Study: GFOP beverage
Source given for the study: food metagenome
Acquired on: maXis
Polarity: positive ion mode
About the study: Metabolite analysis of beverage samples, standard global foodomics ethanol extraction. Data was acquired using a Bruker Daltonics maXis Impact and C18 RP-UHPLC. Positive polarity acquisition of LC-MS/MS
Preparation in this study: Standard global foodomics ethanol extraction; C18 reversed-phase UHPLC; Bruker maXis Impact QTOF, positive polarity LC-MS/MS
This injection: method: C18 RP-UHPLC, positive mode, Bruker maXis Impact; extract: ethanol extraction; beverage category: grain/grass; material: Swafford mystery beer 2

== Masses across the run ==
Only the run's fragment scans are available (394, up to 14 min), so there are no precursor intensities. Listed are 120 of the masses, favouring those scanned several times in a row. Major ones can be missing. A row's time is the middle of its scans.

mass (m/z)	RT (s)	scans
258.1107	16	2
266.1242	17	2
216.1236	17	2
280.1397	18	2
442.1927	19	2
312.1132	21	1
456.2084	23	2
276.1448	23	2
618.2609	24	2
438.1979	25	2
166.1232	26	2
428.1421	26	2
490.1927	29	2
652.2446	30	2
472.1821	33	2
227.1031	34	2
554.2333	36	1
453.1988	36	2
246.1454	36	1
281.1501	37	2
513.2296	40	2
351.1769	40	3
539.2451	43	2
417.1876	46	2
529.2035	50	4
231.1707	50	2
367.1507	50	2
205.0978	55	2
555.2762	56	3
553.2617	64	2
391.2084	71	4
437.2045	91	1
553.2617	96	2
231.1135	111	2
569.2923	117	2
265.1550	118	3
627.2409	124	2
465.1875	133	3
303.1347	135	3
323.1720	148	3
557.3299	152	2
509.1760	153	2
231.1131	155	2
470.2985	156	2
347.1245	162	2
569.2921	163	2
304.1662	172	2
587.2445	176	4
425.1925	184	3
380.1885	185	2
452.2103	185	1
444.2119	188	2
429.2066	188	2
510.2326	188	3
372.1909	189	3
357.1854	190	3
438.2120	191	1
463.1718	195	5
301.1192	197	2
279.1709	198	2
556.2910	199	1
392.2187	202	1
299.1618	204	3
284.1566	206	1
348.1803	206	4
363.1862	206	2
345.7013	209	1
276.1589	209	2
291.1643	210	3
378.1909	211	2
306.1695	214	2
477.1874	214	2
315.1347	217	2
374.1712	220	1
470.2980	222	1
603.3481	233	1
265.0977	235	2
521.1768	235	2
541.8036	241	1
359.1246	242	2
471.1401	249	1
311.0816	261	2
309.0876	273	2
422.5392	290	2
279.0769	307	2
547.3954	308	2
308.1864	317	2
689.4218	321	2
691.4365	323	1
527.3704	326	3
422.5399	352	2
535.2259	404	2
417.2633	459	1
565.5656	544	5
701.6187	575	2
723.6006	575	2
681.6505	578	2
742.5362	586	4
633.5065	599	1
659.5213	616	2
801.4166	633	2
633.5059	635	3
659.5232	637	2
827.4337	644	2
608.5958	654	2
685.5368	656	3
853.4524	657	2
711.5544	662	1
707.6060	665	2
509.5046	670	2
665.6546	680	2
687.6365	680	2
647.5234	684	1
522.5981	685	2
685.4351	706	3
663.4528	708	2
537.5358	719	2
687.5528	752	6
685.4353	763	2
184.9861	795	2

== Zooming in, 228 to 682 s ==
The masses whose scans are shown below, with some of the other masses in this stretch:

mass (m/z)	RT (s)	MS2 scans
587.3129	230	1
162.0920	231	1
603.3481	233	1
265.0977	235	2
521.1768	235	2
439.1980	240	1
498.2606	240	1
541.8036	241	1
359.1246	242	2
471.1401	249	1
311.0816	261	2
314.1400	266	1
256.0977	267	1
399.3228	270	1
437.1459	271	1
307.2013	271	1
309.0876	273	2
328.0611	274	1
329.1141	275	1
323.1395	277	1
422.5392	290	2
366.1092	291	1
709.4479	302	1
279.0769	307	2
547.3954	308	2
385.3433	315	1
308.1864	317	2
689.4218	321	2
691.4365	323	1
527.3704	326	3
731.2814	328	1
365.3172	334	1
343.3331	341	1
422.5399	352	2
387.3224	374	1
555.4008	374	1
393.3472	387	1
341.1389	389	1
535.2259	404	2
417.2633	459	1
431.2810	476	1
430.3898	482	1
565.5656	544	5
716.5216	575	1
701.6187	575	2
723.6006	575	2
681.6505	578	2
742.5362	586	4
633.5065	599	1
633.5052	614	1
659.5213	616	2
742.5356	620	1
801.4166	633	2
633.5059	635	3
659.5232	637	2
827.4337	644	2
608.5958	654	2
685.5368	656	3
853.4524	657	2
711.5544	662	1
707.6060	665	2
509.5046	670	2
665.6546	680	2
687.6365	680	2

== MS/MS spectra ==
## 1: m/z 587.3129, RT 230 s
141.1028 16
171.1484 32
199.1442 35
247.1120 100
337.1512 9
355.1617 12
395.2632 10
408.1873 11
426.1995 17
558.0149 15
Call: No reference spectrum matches. No confident formula. Fragments with one fitting formula: 141.1028 C7H13N2O+.

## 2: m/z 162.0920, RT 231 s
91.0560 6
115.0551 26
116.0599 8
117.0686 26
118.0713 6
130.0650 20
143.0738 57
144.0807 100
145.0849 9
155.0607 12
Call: [M+H]+ of C10H11NO, probably Indole-3-ethanol, OCCc1c[nH]c2ccccc12. (p = 0.77). Class: Indoles and derivatives.
Annotated peaks: 115.0551: C9H7+ loss of CH5NO; 130.0650: C9H8N+ indolylmethyl (quinolinium); 143.0738: C10H9N+•; 144.0807: C10H10N+ loss of H2O
Structure candidates for C10H11NO [M+H]+, most likely first: 0.77 Indole-3-ethanol, OCCc1c[nH]c2ccccc12; 0.23 not listed

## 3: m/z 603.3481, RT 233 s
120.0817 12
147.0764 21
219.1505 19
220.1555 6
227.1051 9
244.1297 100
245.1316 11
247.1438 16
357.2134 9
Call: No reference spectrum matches. No confident formula. Fragments with one fitting formula: 147.0764 C5H11N2O3+, 120.0817 C8H10N+.

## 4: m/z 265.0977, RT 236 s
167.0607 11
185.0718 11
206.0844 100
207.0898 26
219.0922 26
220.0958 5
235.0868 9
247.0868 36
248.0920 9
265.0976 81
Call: [M+H]+ of C16H12N2O2, probably Perlolyrine, OCc1ccc(-c2nccc3c2[nH]c2ccccc23)o1. (p = 0.74).
Annotated peaks: 167.0607: C11H7N2+ (*c1nccc2c1[nH]c1ccccc12); 185.0718: C11H9N2O+ loss of C5H4O; 206.0844: C14H10N2+•; 219.0922: C15H11N2+ loss of CH2O2; 235.0868: C15H11N2O+ loss of CH2O; 247.0868: C16H11N2O+ loss of H2O; 265.0976: C16H13N2O2+ (precursor)
Structure candidates for C16H12N2O2 [M+H]+, most likely first: 0.74 Perlolyrine, OCc1ccc(-c2nccc3c2[nH]c2ccccc23)o1; 0.26 not listed

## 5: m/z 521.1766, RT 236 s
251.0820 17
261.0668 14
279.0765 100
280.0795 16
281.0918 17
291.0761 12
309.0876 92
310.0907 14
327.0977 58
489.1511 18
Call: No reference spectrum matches. Formula candidates: C24H29N2O11+, score 0.12. Neutral losses: CH4O to 489.1511.

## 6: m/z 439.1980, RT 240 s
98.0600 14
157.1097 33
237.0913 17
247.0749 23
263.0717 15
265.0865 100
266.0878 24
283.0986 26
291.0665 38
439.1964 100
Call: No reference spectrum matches. Formula candidates: C23H27N4O5+, score 0.62. If right, neutral C23H26N4O5, [M+H]+. Assuming C23H27N4O5+: fragment formulas: 291.0665 C18H11O4+, 283.0986 C17H15O4+, 265.0865 C17H13O3+, 263.0717 C17H11O3+, 237.0913 C16H13O2+, 157.1097 C6H13N4O+, 98.0600 C5H8NO+.

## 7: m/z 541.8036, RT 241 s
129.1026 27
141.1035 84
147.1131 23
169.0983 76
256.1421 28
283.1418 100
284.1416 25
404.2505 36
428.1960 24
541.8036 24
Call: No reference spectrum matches. No confident formula. Fragments with one fitting formula: 147.1131 C6H15N2O2+, 141.1035 C7H13N2O+.

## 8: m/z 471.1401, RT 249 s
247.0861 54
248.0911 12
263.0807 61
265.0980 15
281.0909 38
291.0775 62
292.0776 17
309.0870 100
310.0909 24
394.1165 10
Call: Likely formula C23H22N2O9 ([M+H]+, ion C23H23N2O9+). (p = 0.73).
Annotated peaks: 247.0861: C13H13NO4+•; 263.0807: C13H13NO5+•; 265.0980: C16H13N2O2+; 281.0909: C13H15NO6+•; 291.0775: C17H11N2O3+; 309.0870: C17H13N2O4+

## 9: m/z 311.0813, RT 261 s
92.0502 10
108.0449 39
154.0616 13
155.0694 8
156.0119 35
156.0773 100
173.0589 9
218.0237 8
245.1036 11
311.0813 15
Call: [M+H]+ of C12H14N4O4S, probably Sulfadimethoxine, COc1cc(NS(=O)(=O)c2ccc(N)cc2)nc(OC)n1. (p = 0.79).
Annotated peaks: 92.0502: C6H6N+ (*c1ccc(N)cc1); 108.0449: C6H6NO+; 154.0616: C6H8N3O2+ (*Nc1cc(OC)nc(OC)n1); 156.0119: C6H6NO2S+ (*S(=O)(=O)c1ccc(N)cc1); 156.0773: C6H10N3O2+ (*Nc1cc(OC)nc(OC)n1); 218.0237: C6H8N3O4S+ (*S(=O)(=O)Nc1cc(OC)nc(OC)n1); 245.1036: C12H13N4O2+ loss of H2O2S; 311.0813: C12H15N4O4S+ (precursor)
Structure candidates for C12H14N4O4S [M+H]+, most likely first: 0.79 Sulfadimethoxine, COc1cc(NS(=O)(=O)c2ccc(N)cc2)nc(OC)n1; 0.09 sulphamoprine, COc1cc(OC)nc(NS(=O)(=O)c2ccc(N)cc2)n1; 0.05 Sulfadoxine, COc1ncnc(NS(=O)(=O)c2ccc(N)cc2)c1OC; 0.07 not listed

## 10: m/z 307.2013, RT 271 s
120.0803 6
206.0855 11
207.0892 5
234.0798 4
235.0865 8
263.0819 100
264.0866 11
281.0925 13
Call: Tentative composition C17H27N2O3+. A better scan would help confirm this. Some main peaks are unassigned, so the spectrum may be mixed.

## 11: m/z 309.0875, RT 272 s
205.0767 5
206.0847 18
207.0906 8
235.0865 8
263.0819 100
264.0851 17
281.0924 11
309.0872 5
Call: Composition C17H13N2O4+; not identified further. (p = 1.00). Class: Harmala alkaloids.
Annotated peaks: 205.0767: C14H9N2+; 206.0847: C14H10N2+•; 235.0865: C15H11N2O+ loss of C2H2O3; 263.0819: C16H11N2O2+ loss of CH2O2; 281.0924: C16H13N2O3+ loss of CO; 309.0872: C17H13N2O4+ (precursor)

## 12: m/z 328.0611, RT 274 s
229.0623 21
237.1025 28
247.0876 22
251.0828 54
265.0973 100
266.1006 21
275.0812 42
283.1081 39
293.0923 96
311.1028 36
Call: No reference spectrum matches. Formula candidates: C14H16Cl2N3O2+, score 0.09.

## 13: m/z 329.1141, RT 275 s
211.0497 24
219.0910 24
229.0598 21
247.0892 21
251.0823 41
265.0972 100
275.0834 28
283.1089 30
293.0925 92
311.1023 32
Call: Likely formula C17H16N2O5 ([M+H]+, ion C17H17N2O5+). (p = 0.98). Class: Harmala alkaloids.
Annotated peaks: 251.0823: C15H11N2O2+ loss of C2H6O3; 265.0972: C16H13N2O2+ loss of CH2O2 + H2O; 275.0834: C17H11N2O2+ loss of 3 H2O; 283.1089: C16H15N2O3+ loss of CH2O2; 293.0925: C17H13N2O3+ loss of 2 H2O; 311.1023: C17H15N2O4+ loss of H2O
Structure candidates for C17H16N2O5 [M+H]+, most likely first: 0.17 O=C(O)c1cc2c([nH]c3ccccc32)c(C(=O)CCC(O)CO)n1 (in silico); 0.83 not listed

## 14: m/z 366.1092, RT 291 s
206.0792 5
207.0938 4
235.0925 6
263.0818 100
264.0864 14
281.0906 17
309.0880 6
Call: Likely formula C19H15N3O5 ([M+H]+, ion C19H16N3O5+). (p = 0.96).
Annotated peaks: 263.0818: C16H11N2O2+; 309.0880: C17H13N2O4+ loss of C2H3NO
Structure candidates for C19H15N3O5 [M+H]+, most likely first: 0.18 O=C(O)CNC(=O)c1cc2c([nH]c3ccccc32)c(-c2ccc(CO)o2)n1 (in silico); 0.82 not listed

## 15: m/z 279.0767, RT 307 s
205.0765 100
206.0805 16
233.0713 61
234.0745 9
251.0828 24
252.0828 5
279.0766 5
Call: Likely formula C16H10N2O3 ([M+H]+, ion C16H11N2O3+). (p = 0.99).
Annotated peaks: 205.0765: C14H9N2+ loss of C2H2O3; 233.0713: C15H9N2O+ loss of CH2O2; 251.0828: C15H11N2O2+ loss of CO; 279.0766: C16H11N2O3+ (precursor)
Structure candidates for C16H10N2O3 [M+H]+, most likely first: 0.17 1-(furan-3-yl)-9H-pyrido[3,4-b]indole-3-carboxylic acid, O=C(O)c1cc2c([nH]c3ccccc32)c(-c2ccoc2)n1; 0.15 Dehydroxymethylflazine, O=C(O)c1cc2c([nH]c3ccccc32)c(-c2ccco2)n1; 0.68 not listed

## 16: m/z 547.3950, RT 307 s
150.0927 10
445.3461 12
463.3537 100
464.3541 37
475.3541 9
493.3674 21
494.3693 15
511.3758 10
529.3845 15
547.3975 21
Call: Likely formula C28H54N2O8 ([M+H]+, ion C28H55N2O8+). (p = 0.91).
Annotated peaks: 150.0927: C9H12NO+; 445.3461: C27H45N2O3+; 463.3537: C27H47N2O4+; 475.3541: C28H47N2O4+; 493.3674: C28H49N2O5+ loss of 3 H2O; 494.3693: C25H52NO8+ loss of C3H3N; 511.3758: C28H51N2O6+ loss of 2 H2O; 529.3845: C28H53N2O7+ loss of H2O; 547.3975: C28H55N2O8+ (precursor)

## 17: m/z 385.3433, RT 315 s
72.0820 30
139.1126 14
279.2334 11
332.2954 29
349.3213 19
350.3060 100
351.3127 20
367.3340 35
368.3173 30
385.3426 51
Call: Likely formula C22H44N2O3 ([M+H]+, ion C22H45N2O3+). (p = 0.98).
Annotated peaks: 72.0820: C4H10N+; 139.1126: C9H15O+; 332.2954: C22H38NO+ loss of 2 H2O + NH3; 349.3213: C22H41N2O+ loss of 2 H2O; 350.3060: C22H40NO2+ loss of H2O + NH3; 367.3340: C22H43N2O2+ loss of H2O; 368.3173: C22H42NO3+ loss of NH3; 385.3426: C22H45N2O3+ (precursor)

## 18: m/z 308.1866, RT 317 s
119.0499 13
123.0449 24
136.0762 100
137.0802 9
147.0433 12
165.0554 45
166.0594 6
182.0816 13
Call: Tyr-C8:0, C17H25NO4, [M+H]+, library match (level 2). SMILES CCCCCCCC(=O)NC(Cc1ccc(O)cc1)C(=O)O.
Annotated peaks: 119.0499: C8H7O+; 123.0449: C7H7O2+; 136.0762: C8H10NO+ tyrosine immonium; 165.0554: C9H9O3+ (*C(Cc1ccc(O)cc1)C(=O)O); 182.0816: C9H12NO3+ (*NC(Cc1ccc(O)cc1)C(=O)O)

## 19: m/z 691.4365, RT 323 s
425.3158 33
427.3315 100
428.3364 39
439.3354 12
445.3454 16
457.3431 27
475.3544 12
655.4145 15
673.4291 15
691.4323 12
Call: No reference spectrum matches. No confident formula. Neutral losses: H2O to 673.4291, 2 H2O to 655.4145.

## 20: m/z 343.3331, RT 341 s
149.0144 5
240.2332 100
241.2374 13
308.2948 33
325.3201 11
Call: Tentative composition C20H43N2O2+. (p = 0.90).
Annotated peaks: 240.2332: C15H30NO+; 308.2948: C20H38NO+ loss of H2O + NH3

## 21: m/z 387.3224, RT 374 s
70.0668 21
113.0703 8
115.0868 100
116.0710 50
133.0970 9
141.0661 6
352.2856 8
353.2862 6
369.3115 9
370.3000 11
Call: Tentatively 3-hydroxyhexadecanoyl ornithine, CCCCCCCCCCCCCC(O)CC(=O)NC(CCCN)C(=O)O or a related isomer (C21H42N2O4, [M+H]+). (p = 0.60). Class: Carboxylic acids and derivatives.
Annotated peaks: 113.0703: C5H9N2O+; 115.0868: C5H11N2O+; 116.0710: C5H10NO2+; 133.0970: C5H13N2O2+; 141.0661: C6H9N2O2+; 352.2856: C21H38NO3+ loss of H2O + NH3; 369.3115: C21H41N2O3+ loss of H2O

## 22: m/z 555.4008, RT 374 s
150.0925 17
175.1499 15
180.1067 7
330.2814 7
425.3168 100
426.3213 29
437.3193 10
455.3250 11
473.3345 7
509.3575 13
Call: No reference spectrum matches. No confident formula. Neutral losses: C2H6O to 509.3575. Fragments with one fitting formula: 150.0925 C9H12NO+.

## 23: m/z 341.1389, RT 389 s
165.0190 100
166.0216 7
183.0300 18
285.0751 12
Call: Putatively 6-Prenylnaringenin (C20H20O5, [M+H]+): CC(C)=CCc1c(O)cc2c(c1O)C(=O)CC(c1ccc(O)cc1)O2 Could also be 8-Prenylnaringenin (CC(C)=CCc1c(O)cc(O)c2c1OC(c1ccc(O)cc1)CC2=O). (Flavonoids).
Annotated peaks: 165.0190: C8H5O4+; 183.0300: C8H7O5+

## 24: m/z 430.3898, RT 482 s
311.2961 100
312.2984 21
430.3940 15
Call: Tentative composition C25H52NO4+. (p = 0.80).
Annotated peaks: 311.2961: C20H39O2+; 430.3940: C25H52NO4+ (precursor)
Structure candidates, most likely first: 0.23 bis(2-hydroxyethyl)-methyl-(2-octadecanoyloxyethyl)azanium, CCCCCCCCCCCCCCCCCC(=O)OCC[N+](C)(CCO)CCO as [M]+; 0.07 2-(2-prop-2-enoxyethoxy)ethyl octadecanoate, C=CCOCCOCCOC(=O)CCCCCCCCCCCCCCCCC as [M+NH4]+; 0.70 not listed

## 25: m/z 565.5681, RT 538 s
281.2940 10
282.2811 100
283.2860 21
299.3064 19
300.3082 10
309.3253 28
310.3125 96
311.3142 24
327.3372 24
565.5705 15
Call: Tentatively N-[2-(hexadecanoylamino)ethyl]octadecanamide, CCCCCCCCCCCCCCCCCC(=O)NCCNC(=O)CCCCCCCCCCCCCCC or a related isomer (C36H72N2O2, [M+H]+). (p = 0.52). Class: Fatty Acyls.
Annotated peaks: 282.2811: C18H36NO+; 299.3064: C18H39N2O+; 310.3125: C20H40NO+; 327.3372: C20H43N2O+; 565.5705: C36H73N2O2+ (precursor)
Structure candidates for C36H72N2O2 [M+H]+, most likely first: 0.43 N-[2-(hexadecanoylamino)ethyl]octadecanamide, CCCCCCCCCCCCCCCCCC(=O)NCCNC(=O)CCCCCCCCCCCCCCC; 0.57 not listed

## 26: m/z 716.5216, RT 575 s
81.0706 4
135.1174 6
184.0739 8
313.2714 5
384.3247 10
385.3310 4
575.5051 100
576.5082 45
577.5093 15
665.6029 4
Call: Composition C39H75NO8P+; not identified further. (p = 1.00). Class: Glycerophospholipids.
Annotated peaks: 81.0706: C6H9+; 135.1174: C10H15+; 184.0739: C5H15NO4P+; 575.5051: C37H67O4+

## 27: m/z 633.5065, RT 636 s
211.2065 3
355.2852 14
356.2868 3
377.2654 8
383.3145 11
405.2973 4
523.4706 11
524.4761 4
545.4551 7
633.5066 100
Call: Likely formula C37H70O6 ([M+Na]+, ion C37H70NaO6+). (p = 1.00).
Annotated peaks: 211.2065: C14H27O+; 355.2852: C21H39O4+; 383.3145: C21H44NaO4+; 405.2973: C23H42NaO4+; 523.4706: C31H64NaO4+; 545.4551: C33H62NaO4+ loss of C4H8O2; 633.5066: C37H70NaO6+ (precursor)

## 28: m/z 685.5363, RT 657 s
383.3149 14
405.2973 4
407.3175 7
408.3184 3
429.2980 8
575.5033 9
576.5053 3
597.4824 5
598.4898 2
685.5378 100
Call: Tentative composition C41H74NaO6+.
Annotated peaks: 405.2973: C23H42NaO4+; 407.3175: C25H43O4+; 429.2980: C25H42NaO4+; 685.5378: C41H74NaO6+ (precursor)

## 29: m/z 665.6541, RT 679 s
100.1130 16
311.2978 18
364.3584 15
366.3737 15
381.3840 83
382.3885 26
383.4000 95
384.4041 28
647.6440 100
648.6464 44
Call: Likely formula C42H84N2O3 ([M+H]+, ion C42H85N2O3+). (p = 0.99). Class: Fatty Acyls.
Annotated peaks: 100.1130: C6H14N+; 364.3584: C24H46NO+; 366.3737: C24H48NO+; 381.3840: C24H49N2O+; 383.4000: C24H51N2O+; 647.6440: C42H83N2O2+ loss of H2O
Structure candidates for C42H84N2O3 [M+H]+, most likely first: 0.19 CCCCCCCCCCCCCCCCCC(=O)NCCCCCCNC(=O)CCCCCCCCCCC(O)CCCCCC (in silico); 0.81 not listed

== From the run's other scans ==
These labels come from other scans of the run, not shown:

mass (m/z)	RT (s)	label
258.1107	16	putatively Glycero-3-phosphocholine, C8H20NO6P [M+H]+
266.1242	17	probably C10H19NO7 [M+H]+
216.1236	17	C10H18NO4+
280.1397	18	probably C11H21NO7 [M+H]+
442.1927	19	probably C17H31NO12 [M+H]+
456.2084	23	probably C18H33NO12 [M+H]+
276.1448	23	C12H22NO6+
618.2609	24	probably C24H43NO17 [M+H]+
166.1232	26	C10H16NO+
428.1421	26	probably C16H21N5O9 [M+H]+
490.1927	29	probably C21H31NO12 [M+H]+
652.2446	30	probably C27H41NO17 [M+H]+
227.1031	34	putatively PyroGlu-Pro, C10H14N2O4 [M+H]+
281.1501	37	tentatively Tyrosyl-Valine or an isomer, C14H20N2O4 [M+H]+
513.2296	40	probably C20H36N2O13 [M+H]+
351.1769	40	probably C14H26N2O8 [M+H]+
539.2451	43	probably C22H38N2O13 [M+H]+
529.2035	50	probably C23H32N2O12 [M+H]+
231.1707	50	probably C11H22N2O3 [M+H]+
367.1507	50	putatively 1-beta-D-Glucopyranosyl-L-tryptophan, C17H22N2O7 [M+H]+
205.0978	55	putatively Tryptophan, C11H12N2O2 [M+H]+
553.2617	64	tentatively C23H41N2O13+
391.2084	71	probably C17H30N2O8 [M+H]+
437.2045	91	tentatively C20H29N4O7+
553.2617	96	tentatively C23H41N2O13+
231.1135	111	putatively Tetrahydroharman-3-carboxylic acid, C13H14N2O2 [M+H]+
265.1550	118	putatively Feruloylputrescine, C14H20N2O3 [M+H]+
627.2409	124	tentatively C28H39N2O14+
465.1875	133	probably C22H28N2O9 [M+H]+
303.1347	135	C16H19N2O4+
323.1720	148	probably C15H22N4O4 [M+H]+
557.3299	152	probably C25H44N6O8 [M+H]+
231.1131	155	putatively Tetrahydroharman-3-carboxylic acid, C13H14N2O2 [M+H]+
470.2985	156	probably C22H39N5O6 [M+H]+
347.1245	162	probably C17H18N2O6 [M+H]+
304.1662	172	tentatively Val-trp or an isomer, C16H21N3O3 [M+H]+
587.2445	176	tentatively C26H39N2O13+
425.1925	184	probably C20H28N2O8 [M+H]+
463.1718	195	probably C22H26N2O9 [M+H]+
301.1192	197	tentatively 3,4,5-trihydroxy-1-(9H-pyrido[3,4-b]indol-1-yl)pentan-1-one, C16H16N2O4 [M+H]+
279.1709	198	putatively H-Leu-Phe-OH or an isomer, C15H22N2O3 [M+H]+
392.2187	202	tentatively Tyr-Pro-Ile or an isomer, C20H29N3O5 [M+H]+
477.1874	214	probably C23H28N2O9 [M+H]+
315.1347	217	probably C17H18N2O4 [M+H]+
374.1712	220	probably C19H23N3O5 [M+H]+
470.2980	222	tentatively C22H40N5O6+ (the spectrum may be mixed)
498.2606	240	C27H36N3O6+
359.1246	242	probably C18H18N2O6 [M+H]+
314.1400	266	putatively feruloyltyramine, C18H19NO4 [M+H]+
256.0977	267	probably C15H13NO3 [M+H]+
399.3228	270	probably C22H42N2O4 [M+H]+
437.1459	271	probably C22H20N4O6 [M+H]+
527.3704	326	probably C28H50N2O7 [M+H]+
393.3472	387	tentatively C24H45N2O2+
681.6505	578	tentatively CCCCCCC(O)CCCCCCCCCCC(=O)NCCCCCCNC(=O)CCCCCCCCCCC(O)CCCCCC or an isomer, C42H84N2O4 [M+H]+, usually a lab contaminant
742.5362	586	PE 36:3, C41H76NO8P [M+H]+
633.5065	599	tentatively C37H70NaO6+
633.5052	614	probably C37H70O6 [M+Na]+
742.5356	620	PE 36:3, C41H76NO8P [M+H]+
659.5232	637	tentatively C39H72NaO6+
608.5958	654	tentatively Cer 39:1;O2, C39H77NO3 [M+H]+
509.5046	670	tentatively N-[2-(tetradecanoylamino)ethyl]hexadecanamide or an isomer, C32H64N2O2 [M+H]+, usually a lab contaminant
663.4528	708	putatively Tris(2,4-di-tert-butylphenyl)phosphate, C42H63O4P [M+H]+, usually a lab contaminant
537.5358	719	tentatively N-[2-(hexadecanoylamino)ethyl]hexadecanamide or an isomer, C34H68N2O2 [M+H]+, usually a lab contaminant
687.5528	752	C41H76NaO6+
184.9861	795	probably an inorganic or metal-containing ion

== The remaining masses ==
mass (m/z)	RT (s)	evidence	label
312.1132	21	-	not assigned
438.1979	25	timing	probably [M+H-H2O]+ of the molecule that gives 456.2084 (C18H33NO12)
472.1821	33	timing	probably [M+H-H2O]+ of the molecule that gives 490.1927 (C21H31NO12)
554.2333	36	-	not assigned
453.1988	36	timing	probably [2M+H]+ of the molecule that gives 227.1031 (putatively PyroGlu-Pro)
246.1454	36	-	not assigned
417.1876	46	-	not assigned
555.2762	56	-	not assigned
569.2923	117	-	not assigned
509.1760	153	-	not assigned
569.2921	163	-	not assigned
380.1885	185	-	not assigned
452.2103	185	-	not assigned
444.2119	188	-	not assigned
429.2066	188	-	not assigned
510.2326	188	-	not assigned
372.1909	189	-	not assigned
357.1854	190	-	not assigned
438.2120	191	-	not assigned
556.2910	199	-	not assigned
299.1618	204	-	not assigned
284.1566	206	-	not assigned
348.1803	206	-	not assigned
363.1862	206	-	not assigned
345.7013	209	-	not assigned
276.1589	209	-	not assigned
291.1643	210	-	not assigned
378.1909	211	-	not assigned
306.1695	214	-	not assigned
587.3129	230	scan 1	not assigned
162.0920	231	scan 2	likely Indole-3-ethanol, C10H11NO [M+H]+
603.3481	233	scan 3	not assigned
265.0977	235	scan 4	likely Perlolyrine, C16H12N2O2 [M+H]+
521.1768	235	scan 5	not assigned
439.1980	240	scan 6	not assigned
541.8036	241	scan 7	not assigned
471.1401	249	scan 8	probably C23H22N2O9 [M+H]+
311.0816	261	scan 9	likely Sulfadimethoxine, C12H14N4O4S [M+H]+, often an added standard
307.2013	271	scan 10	tentatively C17H27N2O3+ (the spectrum may be mixed)
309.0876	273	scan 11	C17H13N2O4+
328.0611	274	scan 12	not assigned
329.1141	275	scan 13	probably C17H16N2O5 [M+H]+
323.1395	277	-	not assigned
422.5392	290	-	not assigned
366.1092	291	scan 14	probably C19H15N3O5 [M+H]+
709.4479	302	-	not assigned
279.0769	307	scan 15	probably C16H10N2O3 [M+H]+
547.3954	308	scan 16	probably C28H54N2O8 [M+H]+
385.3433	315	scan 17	probably C22H44N2O3 [M+H]+
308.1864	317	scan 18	putatively Tyr-C8:0, C17H25NO4 [M+H]+
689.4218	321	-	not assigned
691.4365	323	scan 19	not assigned
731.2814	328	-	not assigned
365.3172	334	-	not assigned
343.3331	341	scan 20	tentatively C20H43N2O2+
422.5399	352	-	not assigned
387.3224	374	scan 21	tentatively 3-hydroxyhexadecanoyl ornithine or an isomer, C21H42N2O4 [M+H]+
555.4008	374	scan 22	not assigned
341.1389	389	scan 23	putatively 6-Prenylnaringenin or an isomer, C20H20O5 [M+H]+
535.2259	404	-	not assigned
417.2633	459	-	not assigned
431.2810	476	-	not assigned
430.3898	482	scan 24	tentatively C25H52NO4+
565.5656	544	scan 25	tentatively N-[2-(hexadecanoylamino)ethyl]octadecanamide or an isomer, C36H72N2O2 [M+H]+, usually a lab contaminant
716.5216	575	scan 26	C39H75NO8P+
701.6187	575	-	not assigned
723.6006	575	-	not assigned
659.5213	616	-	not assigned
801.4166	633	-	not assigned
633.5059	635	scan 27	probably C37H70O6 [M+Na]+
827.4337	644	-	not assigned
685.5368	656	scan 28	tentatively C41H74NaO6+
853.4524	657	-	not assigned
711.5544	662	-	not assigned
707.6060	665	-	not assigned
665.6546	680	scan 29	probably C42H84N2O3 [M+H]+
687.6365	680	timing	probably [M+Na]+ of the molecule that gives 665.6546 (C42H84N2O3)
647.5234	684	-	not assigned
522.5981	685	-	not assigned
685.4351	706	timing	probably [M+Na]+ of the molecule that gives 663.4528 (putatively Tris(2,4-di-tert-butylphenyl)phosphate), usually a lab contaminant
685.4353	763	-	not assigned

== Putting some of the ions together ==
- At 23 s, 2 masses probably come from one molecule, C18H33NO12: 456.2084 [M+H]+ and 438.1979 [M+H-H2O]+.
- At 29 s, 2 masses probably come from one molecule, C21H31NO12: 490.1927 [M+H]+ and 472.1821 [M+H-H2O]+.
- At 34 s, 2 masses probably come from one molecule, putatively PyroGlu-Pro (C10H14N2O4): 227.1031 [M+H]+ and 453.1988 [2M+H]+.
- At 680 s, 2 masses probably come from one molecule, C42H84N2O3: 665.6546 [M+H]+ and 687.6365 [M+Na]+.
- At 708 s, 2 masses probably come from one molecule, putatively Tris(2,4-di-tert-butylphenyl)phosphate (C42H63O4P), usually a lab contaminant: 663.4528 [M+H]+ and 685.4351 [M+Na]+.